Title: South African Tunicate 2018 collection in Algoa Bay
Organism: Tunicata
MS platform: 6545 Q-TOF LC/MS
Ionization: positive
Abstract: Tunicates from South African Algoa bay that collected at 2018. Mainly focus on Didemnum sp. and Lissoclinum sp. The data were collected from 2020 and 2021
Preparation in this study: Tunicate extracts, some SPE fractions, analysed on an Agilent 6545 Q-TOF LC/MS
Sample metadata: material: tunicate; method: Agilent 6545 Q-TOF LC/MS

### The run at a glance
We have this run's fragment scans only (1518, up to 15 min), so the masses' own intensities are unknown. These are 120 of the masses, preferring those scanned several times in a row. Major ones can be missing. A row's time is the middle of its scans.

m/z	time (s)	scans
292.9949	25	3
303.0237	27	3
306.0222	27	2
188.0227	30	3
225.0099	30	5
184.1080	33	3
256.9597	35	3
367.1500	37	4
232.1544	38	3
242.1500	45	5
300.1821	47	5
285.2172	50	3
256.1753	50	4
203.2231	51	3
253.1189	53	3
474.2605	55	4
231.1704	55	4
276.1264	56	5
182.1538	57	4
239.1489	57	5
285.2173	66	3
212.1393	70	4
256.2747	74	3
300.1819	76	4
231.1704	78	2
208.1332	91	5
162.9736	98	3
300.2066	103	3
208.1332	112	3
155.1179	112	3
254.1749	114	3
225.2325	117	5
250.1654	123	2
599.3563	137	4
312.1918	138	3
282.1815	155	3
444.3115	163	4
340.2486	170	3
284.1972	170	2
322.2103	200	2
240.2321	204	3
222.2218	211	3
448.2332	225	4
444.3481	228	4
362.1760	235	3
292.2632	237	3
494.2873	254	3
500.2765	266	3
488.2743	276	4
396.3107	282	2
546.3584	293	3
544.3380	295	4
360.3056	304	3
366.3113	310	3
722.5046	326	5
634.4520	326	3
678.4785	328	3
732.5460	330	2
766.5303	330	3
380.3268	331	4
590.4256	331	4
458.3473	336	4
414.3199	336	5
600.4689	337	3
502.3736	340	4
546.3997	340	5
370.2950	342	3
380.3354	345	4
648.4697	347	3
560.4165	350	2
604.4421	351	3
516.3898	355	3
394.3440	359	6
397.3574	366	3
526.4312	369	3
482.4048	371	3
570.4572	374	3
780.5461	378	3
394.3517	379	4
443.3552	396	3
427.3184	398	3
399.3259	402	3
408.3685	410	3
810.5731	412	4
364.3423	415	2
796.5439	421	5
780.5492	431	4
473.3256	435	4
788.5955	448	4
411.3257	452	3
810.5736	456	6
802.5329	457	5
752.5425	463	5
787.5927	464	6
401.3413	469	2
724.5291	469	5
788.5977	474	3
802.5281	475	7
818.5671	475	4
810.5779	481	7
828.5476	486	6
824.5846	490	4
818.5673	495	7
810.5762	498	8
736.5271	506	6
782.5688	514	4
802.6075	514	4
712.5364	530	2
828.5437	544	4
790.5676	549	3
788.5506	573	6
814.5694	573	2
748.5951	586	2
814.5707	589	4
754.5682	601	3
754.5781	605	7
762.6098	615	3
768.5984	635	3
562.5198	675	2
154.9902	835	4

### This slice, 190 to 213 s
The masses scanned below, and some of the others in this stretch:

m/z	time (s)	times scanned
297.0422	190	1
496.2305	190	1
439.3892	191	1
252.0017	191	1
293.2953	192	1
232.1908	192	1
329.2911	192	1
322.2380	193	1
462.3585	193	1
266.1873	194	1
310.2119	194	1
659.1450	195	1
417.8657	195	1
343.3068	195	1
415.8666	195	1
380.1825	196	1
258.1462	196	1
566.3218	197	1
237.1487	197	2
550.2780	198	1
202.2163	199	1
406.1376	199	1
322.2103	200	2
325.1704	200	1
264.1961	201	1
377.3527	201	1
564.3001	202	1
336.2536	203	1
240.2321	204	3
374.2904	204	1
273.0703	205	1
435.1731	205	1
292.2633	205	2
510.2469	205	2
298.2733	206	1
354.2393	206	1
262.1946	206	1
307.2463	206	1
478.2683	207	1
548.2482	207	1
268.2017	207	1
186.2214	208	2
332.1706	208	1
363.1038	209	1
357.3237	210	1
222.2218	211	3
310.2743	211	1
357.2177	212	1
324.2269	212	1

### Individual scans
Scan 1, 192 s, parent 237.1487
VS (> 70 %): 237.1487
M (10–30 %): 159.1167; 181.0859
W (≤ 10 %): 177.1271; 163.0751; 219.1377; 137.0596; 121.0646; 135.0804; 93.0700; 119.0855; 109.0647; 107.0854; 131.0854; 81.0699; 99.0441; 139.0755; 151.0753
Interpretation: Ion formula C14H21O3+; adduct and structure open.
Fragment ions:
  81.0699: C6H9+ (loss of C8H12O3)
  93.0700: C7H9+ (loss of C7H12O3)
  99.0441: C5H7O2+ (loss of C9H14O)
  107.0854: C8H11+ (loss of C6H10O3)
  109.0647: C7H9O+ (loss of C7H12O2)
  119.0855: C9H11+ (loss of C5H10O3)
  121.0646: C8H9O+ (loss of C6H12O2)
  131.0854: C10H11+ (loss of C4H10O3)
  135.0804: C9H11O+ (loss of C5H10O2)
  137.0596: C8H9O2+ (loss of C6H12O)
  139.0755: C8H11O2+ (loss of C6H10O)
  151.0753: C9H11O2+ (loss of C5H10O)
  159.1167: C12H15+ (loss of C2H6O3)
  163.0751: C10H11O2+ (loss of C4H10O)
  177.1271: C12H17O+ (loss of C2H4O2)
  181.0859: C10H13O3+ (loss of C4H8)
  219.1377: C14H19O2+ (loss of H2O)
  237.1487: C14H21O3+ (precursor)

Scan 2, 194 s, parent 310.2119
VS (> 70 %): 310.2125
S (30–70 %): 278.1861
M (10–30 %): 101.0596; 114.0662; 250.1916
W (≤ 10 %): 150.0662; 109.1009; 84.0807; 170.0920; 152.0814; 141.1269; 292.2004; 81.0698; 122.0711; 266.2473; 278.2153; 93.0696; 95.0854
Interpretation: Ion C16H28N3O3+; neutral C16H27N3O3, RDBE 5; structure open.
Fragment ions:
  81.0698: C6H9+
  84.0807: C5H10N+
  93.0696: C7H9+
  95.0854: C7H11+
  101.0596: C5H9O2+
  109.1009: C8H13+
  114.0662: C4H8N3O+ (loss of C12H20O2)
  122.0711: C6H8N3+ (loss of C10H20O3)
  141.1269: C9H17O+ (loss of C7H11N3O2)
  150.0662: C7H8N3O+ (loss of C9H20O2)
  152.0814: C7H10N3O+ (loss of C9H18O2)
  170.0920: C7H12N3O2+ (loss of C9H16O)
  250.1916: C14H24N3O+ (loss of C2H4O2)
  278.1861: C15H24N3O2+ (loss of CH4O)
  292.2004: C16H26N3O2+ (loss of H2O)
  310.2125: C16H28N3O3+ (precursor)

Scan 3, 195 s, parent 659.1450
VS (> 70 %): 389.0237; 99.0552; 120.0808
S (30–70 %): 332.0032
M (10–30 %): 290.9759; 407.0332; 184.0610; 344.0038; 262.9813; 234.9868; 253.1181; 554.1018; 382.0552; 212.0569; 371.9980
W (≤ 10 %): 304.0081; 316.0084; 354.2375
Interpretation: Fragments with one fitting formula: 120.0808 C8H10N+, 99.0552 C4H7N2O+. Formula candidates: C21H32N4O18P+, score 0.24.

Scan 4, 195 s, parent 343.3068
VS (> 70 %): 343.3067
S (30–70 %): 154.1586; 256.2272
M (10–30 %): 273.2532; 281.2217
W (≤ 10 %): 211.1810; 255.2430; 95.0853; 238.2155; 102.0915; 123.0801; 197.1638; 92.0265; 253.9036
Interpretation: Formula candidates: C18H39N4O2+, score 0.62. The first would be C18H38N4O2 as [M+H]+. Assuming C18H39N4O2+: peaks explained: 273.2532 C15H33N2O2+, 256.2272 C15H30NO2+, 255.2430 C15H31N2O+, 238.2155 C15H28NO+, 211.1810 C12H23N2O+, 197.1638 C11H21N2O+, 154.1586 C10H20N+, 123.0801 C8H11O+, 102.0915 C5H12NO+, 95.0853 C7H11+.

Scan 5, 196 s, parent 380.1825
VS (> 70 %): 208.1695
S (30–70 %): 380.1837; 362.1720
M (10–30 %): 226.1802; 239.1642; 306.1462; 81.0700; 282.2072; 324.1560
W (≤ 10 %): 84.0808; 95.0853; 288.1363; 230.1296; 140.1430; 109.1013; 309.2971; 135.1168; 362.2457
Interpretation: Neutral losses: H2O to 362.1720, C2H8NO4P to 239.1642. Fragments with one fitting formula: 95.0853 C7H11+, 84.0808 C5H10N+, 81.0700 C6H9+. Formula candidates: C16H31NO7P+, score 0.43; C21H27NNaO4+, score 0.13; C18H26N3O6+, score 0.08.

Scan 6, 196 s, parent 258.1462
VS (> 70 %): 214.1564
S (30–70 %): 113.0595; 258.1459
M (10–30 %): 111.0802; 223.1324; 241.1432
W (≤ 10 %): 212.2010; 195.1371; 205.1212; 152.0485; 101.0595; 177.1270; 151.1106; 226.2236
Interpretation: Likely formula C14H21NO2 ([M+Na]+, ion C14H21NNaO2+).
Fragment ions:
  111.0802: C7H11O+ (loss of C7H10NNaO)
  113.0595: C6H9O2+ (loss of C8H12NNa)
  195.1371: C12H19O2+ (loss of C2H2NNa)
  205.1212: C13H17O2+ (loss of CH4NNa)
  214.1564: C13H21NNa+ (loss of CO2)
  241.1432: C14H20NNaO+•
  258.1459: C14H21NNaO2+ (precursor)
Ranked candidates for C14H21NO2 [M+Na]+:
  0.16 benzyl N-hexylcarbamate, CCCCCCNC(=O)OCc1ccccc1
  0.84 none of these

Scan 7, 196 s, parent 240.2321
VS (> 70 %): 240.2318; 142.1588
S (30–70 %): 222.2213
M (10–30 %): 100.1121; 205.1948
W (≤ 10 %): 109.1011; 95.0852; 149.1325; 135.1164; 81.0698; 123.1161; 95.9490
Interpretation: Ion formula C15H30NO+; adduct and structure open.
Fragment ions:
  81.0698: C6H9+ (loss of C9H21NO)
  95.0852: C7H11+ (loss of C8H19NO)
  100.1121: C6H14N+ (loss of C9H16O)
  109.1011: C8H13+ (loss of C7H17NO)
  123.1161: C9H15+ (loss of C6H15NO)
  142.1588: C9H20N+ (loss of C6H10O)
  205.1948: C15H25+ (loss of H2O + NH3)
  222.2213: C15H28N+ (loss of H2O)
  240.2318: C15H30NO+ (precursor)

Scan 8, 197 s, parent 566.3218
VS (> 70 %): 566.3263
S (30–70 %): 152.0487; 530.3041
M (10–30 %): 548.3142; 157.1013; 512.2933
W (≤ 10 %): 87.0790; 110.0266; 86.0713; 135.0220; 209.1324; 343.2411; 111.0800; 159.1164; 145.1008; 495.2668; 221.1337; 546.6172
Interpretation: Fragments with one fitting formula: 157.1013 C12H13+, 86.0713 C3H8N3+.

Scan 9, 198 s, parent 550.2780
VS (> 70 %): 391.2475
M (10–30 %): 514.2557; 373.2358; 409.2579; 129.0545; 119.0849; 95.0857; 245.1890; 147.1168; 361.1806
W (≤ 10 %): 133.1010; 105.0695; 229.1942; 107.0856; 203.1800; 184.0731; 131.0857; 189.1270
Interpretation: Ion formula C25H45NO10P+; adduct and structure open. Likely class: Fatty Acyls.
Fragment ions:
  95.0857: C7H11+
  105.0695: C8H9+
  107.0856: C8H11+
  119.0849: C9H11+
  129.0545: C6H9O3+
  131.0857: C10H11+
  133.1010: C10H13+
  147.1168: C11H15+
  184.0731: C5H15NO4P+
  189.1270: C13H17O+
  203.1800: C15H23+
  229.1942: C17H25+
  245.1890: C17H25O+
  391.2475: C23H35O5+
  409.2579: C23H37O6+ (loss of C2H8NO4P)
  514.2557: C25H41NO8P+ (loss of 2 H2O)

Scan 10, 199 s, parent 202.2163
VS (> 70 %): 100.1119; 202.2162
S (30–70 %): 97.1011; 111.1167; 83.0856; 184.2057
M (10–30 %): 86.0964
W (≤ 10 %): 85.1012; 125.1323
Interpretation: Likely formula C12H27NO ([M+H]+, ion C12H28NO+).
Fragment ions:
  83.0856: C6H11+
  85.1012: C6H13+ (loss of C6H15NO)
  86.0964: C5H12N+ (loss of C7H16O)
  97.1011: C7H13+
  100.1119: C6H14N+ (loss of C6H14O)
  111.1167: C8H15+
  125.1323: C9H17+
  184.2057: C12H26N+ (loss of H2O)
  202.2162: C12H28NO+ (precursor)

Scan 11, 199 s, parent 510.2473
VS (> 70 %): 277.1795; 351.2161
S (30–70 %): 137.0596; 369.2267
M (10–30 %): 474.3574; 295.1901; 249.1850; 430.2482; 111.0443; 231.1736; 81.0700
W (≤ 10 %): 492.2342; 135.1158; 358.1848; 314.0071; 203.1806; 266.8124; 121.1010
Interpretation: Formula candidates: C29H36NO7+, score 0.86. The first would be C29H35NO7 as [M+H]+. Assuming C29H36NO7+: fragments: 358.1848 C17H28NO7+, 351.2161 C20H31O5+, 295.1901 C17H27O4+, 277.1795 C17H25O3+, 249.1850 C16H25O2+, 231.1736 C16H23O+, 137.0596 C8H9O2+, 135.1158 C10H15+, 121.1010 C9H13+, 111.0443 C6H7O2+, 81.0700 C6H9+.

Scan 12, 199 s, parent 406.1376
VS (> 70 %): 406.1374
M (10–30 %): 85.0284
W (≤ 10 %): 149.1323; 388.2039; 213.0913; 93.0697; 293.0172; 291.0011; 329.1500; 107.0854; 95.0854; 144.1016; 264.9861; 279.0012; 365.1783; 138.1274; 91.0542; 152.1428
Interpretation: Fragments with one fitting formula: 149.1323 C11H17+, 138.1274 C9H16N+, 107.0854 C8H11+, 95.0854 C7H11+, 93.0697 C7H9+, 91.0542 C7H7+, 85.0284 C4H5O2+.

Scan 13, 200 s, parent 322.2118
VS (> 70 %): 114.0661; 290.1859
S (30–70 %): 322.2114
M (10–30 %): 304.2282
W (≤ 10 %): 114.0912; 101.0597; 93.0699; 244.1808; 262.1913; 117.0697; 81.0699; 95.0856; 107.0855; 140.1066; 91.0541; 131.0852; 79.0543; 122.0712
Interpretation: Neutral losses: CH4O to 290.1859. Formula candidates: C17H28N3O3+, score 0.59. The first would be C17H27N3O3 as [M+H]+. Assuming C17H28N3O3+: peaks explained: 290.1859 C16H24N3O2+, 262.1913 C15H24N3O+, 244.1808 C15H22N3+, 140.1066 C8H14NO+, 117.0697 C9H9+, 114.0912 C6H12NO+, 114.0661 C4H8N3O+, 107.0855 C8H11+, 101.0597 C5H9O2+, 95.0856 C7H11+, 93.0699 C7H9+, 81.0699 C6H9+.

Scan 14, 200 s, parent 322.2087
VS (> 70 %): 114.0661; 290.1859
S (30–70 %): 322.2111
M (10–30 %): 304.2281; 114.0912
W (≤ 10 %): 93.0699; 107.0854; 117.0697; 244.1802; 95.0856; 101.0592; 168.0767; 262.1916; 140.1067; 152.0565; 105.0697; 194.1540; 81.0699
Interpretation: Fragments with one fitting formula: 117.0697 C9H9+, 114.0912 C6H12NO+, 114.0661 C4H8N3O+, 107.0854 C8H11+, 93.0699 C7H9+.

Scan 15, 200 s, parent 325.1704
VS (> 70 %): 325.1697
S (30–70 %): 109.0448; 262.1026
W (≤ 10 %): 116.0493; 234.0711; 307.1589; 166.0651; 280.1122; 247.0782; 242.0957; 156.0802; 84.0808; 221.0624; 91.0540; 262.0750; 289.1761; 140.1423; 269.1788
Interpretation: [M+H]+ of Citalopram (C20H21FN2O); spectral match. CN(C)CCCC1(c2ccc(F)cc2)OCc2cc(C#N)ccc21. Class: Benzene and substituted derivatives.
Fragment ions:
  84.0808: C5H10N+
  109.0448: C7H6F+ fluorobenzyl
  116.0493: C8H6N+
  156.0802: C11H10N+ (loss of C9H12FNO)
  262.1026: C18H13FN+
  280.1122: C18H15FNO+ (loss of C2H7N)
  307.1589: C20H20FN2+ (loss of H2O)
  325.1697: C20H22FN2O+ (precursor)

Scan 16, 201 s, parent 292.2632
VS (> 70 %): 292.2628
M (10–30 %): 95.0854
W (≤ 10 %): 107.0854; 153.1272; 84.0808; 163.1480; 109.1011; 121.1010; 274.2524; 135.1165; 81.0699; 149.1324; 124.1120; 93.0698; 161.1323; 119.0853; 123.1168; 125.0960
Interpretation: Ion formula C19H34NO+; adduct and structure open.
Fragment ions:
  81.0699: C6H9+
  84.0808: C5H10N+
  93.0698: C7H9+ (loss of C12H25NO)
  95.0854: C7H11+ (loss of C12H23NO)
  107.0854: C8H11+ (loss of C11H23NO)
  109.1011: C8H13+ (loss of C11H21NO)
  119.0853: C9H11+ (loss of C10H23NO)
  121.1010: C9H13+ (loss of C10H21NO)
  123.1168: C9H15+ (loss of C10H19NO)
  124.1120: C8H14N+ (loss of C11H20O)
  125.0960: C8H13O+ (loss of C11H21N)
  135.1165: C10H15+ (loss of C9H19NO)
  149.1324: C11H17+ (loss of C8H17NO)
  153.1272: C10H17O+ (loss of C9H17N)
  161.1323: C12H17+ (loss of C7H17NO)
  163.1480: C12H19+ (loss of C7H15NO)
  274.2524: C19H32N+ (loss of H2O)
  292.2628: C19H34NO+ (precursor)

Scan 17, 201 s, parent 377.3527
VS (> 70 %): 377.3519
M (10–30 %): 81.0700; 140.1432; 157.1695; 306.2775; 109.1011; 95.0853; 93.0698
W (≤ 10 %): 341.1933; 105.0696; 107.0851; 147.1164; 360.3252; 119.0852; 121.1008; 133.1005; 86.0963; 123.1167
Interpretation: Likely formula C24H44N2O ([M+H]+, ion C24H45N2O+).
Fragment ions:
  81.0700: C6H9+
  86.0963: C5H12N+
  93.0698: C7H9+
  95.0853: C7H11+
  105.0696: C8H9+
  107.0851: C8H11+
  109.1011: C8H13+
  119.0852: C9H11+
  121.1008: C9H13+
  123.1167: C9H15+
  133.1005: C10H13+
  140.1432: C9H18N+
  147.1164: C11H15+
  157.1695: C9H21N2+
  306.2775: C20H36NO+ (loss of C4H9N)
  360.3252: C24H42NO+ (loss of NH3)
  377.3519: C24H45N2O+ (precursor)

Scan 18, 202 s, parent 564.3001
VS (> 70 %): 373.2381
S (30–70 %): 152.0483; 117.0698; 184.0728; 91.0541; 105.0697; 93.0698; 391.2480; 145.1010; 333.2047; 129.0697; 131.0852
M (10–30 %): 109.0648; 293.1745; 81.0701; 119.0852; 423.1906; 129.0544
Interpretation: Fragments with one fitting formula: 145.1010 C11H13+, 131.0852 C10H11+, 129.0697 C10H9+, 119.0852 C9H11+, 117.0698 C9H9+, 109.0648 C7H9O+, 105.0697 C8H9+, 93.0698 C7H9+, 91.0541 C7H7+, 81.0701 C6H9+.

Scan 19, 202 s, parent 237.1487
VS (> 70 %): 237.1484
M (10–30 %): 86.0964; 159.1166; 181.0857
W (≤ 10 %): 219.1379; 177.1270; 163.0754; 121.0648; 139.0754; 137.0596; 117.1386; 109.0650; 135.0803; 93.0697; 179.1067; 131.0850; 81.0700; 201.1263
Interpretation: Neutral losses: H2O to 219.1379, C4H8 to 181.0857, C2H4O2 to 177.1270. Fragments with one fitting formula: 159.1166 C12H15+, 135.0803 C9H11O+, 131.0850 C10H11+, 121.0648 C8H9O+, 117.1386 C6H17N2+, 109.0650 C7H9O+, 93.0697 C7H9+, 86.0964 C5H12N+, 81.0700 C6H9+.

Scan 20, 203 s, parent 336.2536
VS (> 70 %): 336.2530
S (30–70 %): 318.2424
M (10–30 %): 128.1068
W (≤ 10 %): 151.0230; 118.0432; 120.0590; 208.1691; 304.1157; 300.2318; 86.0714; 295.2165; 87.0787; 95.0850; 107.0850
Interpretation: Ion formula C20H34NO3+; adduct and structure open.
Fragment ions:
  128.1068: C7H14NO+
  208.1691: C13H22NO+ (loss of C7H12O2)
  318.2424: C20H32NO2+ (loss of H2O)
  336.2530: C20H34NO3+ (precursor)

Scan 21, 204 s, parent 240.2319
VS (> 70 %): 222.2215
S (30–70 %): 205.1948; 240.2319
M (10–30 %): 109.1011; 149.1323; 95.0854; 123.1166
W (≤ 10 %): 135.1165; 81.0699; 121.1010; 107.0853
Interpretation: Ion formula C15H30NO+; adduct and structure open.
Fragment ions:
  81.0699: C6H9+ (loss of C9H21NO)
  95.0854: C7H11+ (loss of C8H19NO)
  109.1011: C8H13+ (loss of C7H17NO)
  123.1166: C9H15+ (loss of C6H15NO)
  205.1948: C15H25+ (loss of H2O + NH3)
  222.2215: C15H28N+ (loss of H2O)
  240.2319: C15H30NO+ (precursor)

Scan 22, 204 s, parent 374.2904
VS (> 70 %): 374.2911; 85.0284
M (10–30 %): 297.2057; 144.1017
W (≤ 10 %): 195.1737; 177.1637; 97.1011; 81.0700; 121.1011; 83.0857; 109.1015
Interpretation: Fragments are those of a acylcarnitine. Mass fits CAR 13:0;O, C20H39NO5, as [M+H]+.
Fragment ions:
  85.0284: C4H5O2+
  144.1017: C7H14NO2+
  177.1637: C13H21+
  195.1737: C13H23O+ (loss of C7H17NO4)
  297.2057: C17H29O4+
  374.2911: C20H40NO5+ (precursor)

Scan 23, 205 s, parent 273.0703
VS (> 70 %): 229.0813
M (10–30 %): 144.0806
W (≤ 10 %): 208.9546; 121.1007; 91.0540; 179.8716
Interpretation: Neutral losses: CO2 to 229.0813. Fragments with one fitting formula: 144.0806 C10H10N+. Formula candidates: C10H13N2O7+, score 0.24.

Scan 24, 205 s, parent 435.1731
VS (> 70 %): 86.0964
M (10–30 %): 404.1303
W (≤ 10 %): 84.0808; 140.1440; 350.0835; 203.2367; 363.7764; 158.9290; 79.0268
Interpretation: [M+H]+ of C25H26N2O3S, probably CCc1cc2c(=O)c(-c3nc4ccccc4s3)c(C)oc2c(CN2CCCCC2)c1O.
Fragment ions:
  84.0808: C5H10N+ tetrahydropyridinium (piperidine type)
  86.0964: C5H12N+ (piece *N1CCCCC1)
  140.1440: C9H18N+
  350.0835: C20H16NO3S+ (piece *Cc1c(O)c(CC)cc2c(=O)c(-c3nc4ccccc4s3)c(C)oc12)
  404.1303: C24H22NO3S+ (loss of CH5N)
Ranked candidates for C25H26N2O3S [M+H]+:
  0.72 CCc1cc2c(=O)c(-c3nc4ccccc4s3)c(C)oc2c(CN2CCCCC2)c1O
  0.28 none of these

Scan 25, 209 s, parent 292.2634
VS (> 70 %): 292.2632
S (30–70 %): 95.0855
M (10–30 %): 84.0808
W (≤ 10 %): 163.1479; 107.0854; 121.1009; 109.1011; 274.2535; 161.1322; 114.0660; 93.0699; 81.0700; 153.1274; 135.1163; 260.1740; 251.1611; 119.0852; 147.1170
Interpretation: Ion formula C19H34NO+; adduct and structure open.
Fragment ions:
  81.0700: C6H9+
  84.0808: C5H10N+
  93.0699: C7H9+ (loss of C12H25NO)
  95.0855: C7H11+ (loss of C12H23NO)
  107.0854: C8H11+ (loss of C11H23NO)
  109.1011: C8H13+ (loss of C11H21NO)
  119.0852: C9H11+ (loss of C10H23NO)
  121.1009: C9H13+ (loss of C10H21NO)
  135.1163: C10H15+ (loss of C9H19NO)
  147.1170: C11H15+ (loss of C8H19NO)
  153.1274: C10H17O+ (loss of C9H17N)
  161.1322: C12H17+ (loss of C7H17NO)
  163.1479: C12H19+ (loss of C7H15NO)
  274.2535: C19H32N+ (loss of H2O)
  292.2632: C19H34NO+ (precursor)

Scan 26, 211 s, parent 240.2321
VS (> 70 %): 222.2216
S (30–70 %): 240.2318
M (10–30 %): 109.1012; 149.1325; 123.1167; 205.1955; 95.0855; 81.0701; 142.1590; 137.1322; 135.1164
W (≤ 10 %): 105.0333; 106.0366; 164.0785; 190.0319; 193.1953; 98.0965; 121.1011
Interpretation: Ion formula C15H30NO+; adduct and structure open.
Fragment ions:
  81.0701: C6H9+ (loss of C9H21NO)
  95.0855: C7H11+ (loss of C8H19NO)
  98.0965: C6H12N+ (loss of C9H18O)
  109.1012: C8H13+ (loss of C7H17NO)
  121.1011: C9H13+
  123.1167: C9H15+ (loss of C6H15NO)
  137.1322: C10H17+ (loss of C5H13NO)
  142.1590: C9H20N+ (loss of C6H10O)
  193.1953: C14H25+ (loss of CH5NO)
  205.1955: C15H25+ (loss of H2O + NH3)
  222.2216: C15H28N+ (loss of H2O)
  240.2318: C15H30NO+ (precursor)

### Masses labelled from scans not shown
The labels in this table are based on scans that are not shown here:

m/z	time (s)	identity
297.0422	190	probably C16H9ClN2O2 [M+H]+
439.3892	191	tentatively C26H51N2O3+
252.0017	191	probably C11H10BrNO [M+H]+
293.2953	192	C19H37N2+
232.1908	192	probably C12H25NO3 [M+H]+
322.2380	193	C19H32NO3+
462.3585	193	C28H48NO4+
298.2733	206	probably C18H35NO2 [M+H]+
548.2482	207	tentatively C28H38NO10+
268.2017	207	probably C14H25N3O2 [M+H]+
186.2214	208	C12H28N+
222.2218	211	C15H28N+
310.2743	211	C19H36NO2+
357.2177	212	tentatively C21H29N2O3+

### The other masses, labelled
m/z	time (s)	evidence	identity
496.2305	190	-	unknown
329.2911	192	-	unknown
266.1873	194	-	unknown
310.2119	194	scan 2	C16H28N3O3+
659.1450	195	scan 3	unknown
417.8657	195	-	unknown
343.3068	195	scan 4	unknown
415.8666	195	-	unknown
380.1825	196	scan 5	unknown
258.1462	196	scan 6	probably C14H21NO2 [M+Na]+
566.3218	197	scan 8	unknown
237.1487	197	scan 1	C14H21O3+
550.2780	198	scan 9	C25H45NO10P+
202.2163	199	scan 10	probably C12H27NO [M+H]+
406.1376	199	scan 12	unknown
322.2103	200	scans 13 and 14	unknown
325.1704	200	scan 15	putatively Citalopram, C20H21FN2O [M+H]+
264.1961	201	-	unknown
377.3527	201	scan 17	probably C24H44N2O [M+H]+
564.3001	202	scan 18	unknown
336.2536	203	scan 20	C20H34NO3+
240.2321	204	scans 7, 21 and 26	C15H30NO+
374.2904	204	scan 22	CAR 13:0;O, C20H39NO5 [M+H]+
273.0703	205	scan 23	unknown
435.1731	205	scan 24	likely CCc1cc2c(=O)c(-c3nc4ccccc4s3)c(C)oc2c(CN2CCCCC2)c1O, C25H26N2O3S [M+H]+
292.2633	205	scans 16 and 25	C19H34NO+
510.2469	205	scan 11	unknown
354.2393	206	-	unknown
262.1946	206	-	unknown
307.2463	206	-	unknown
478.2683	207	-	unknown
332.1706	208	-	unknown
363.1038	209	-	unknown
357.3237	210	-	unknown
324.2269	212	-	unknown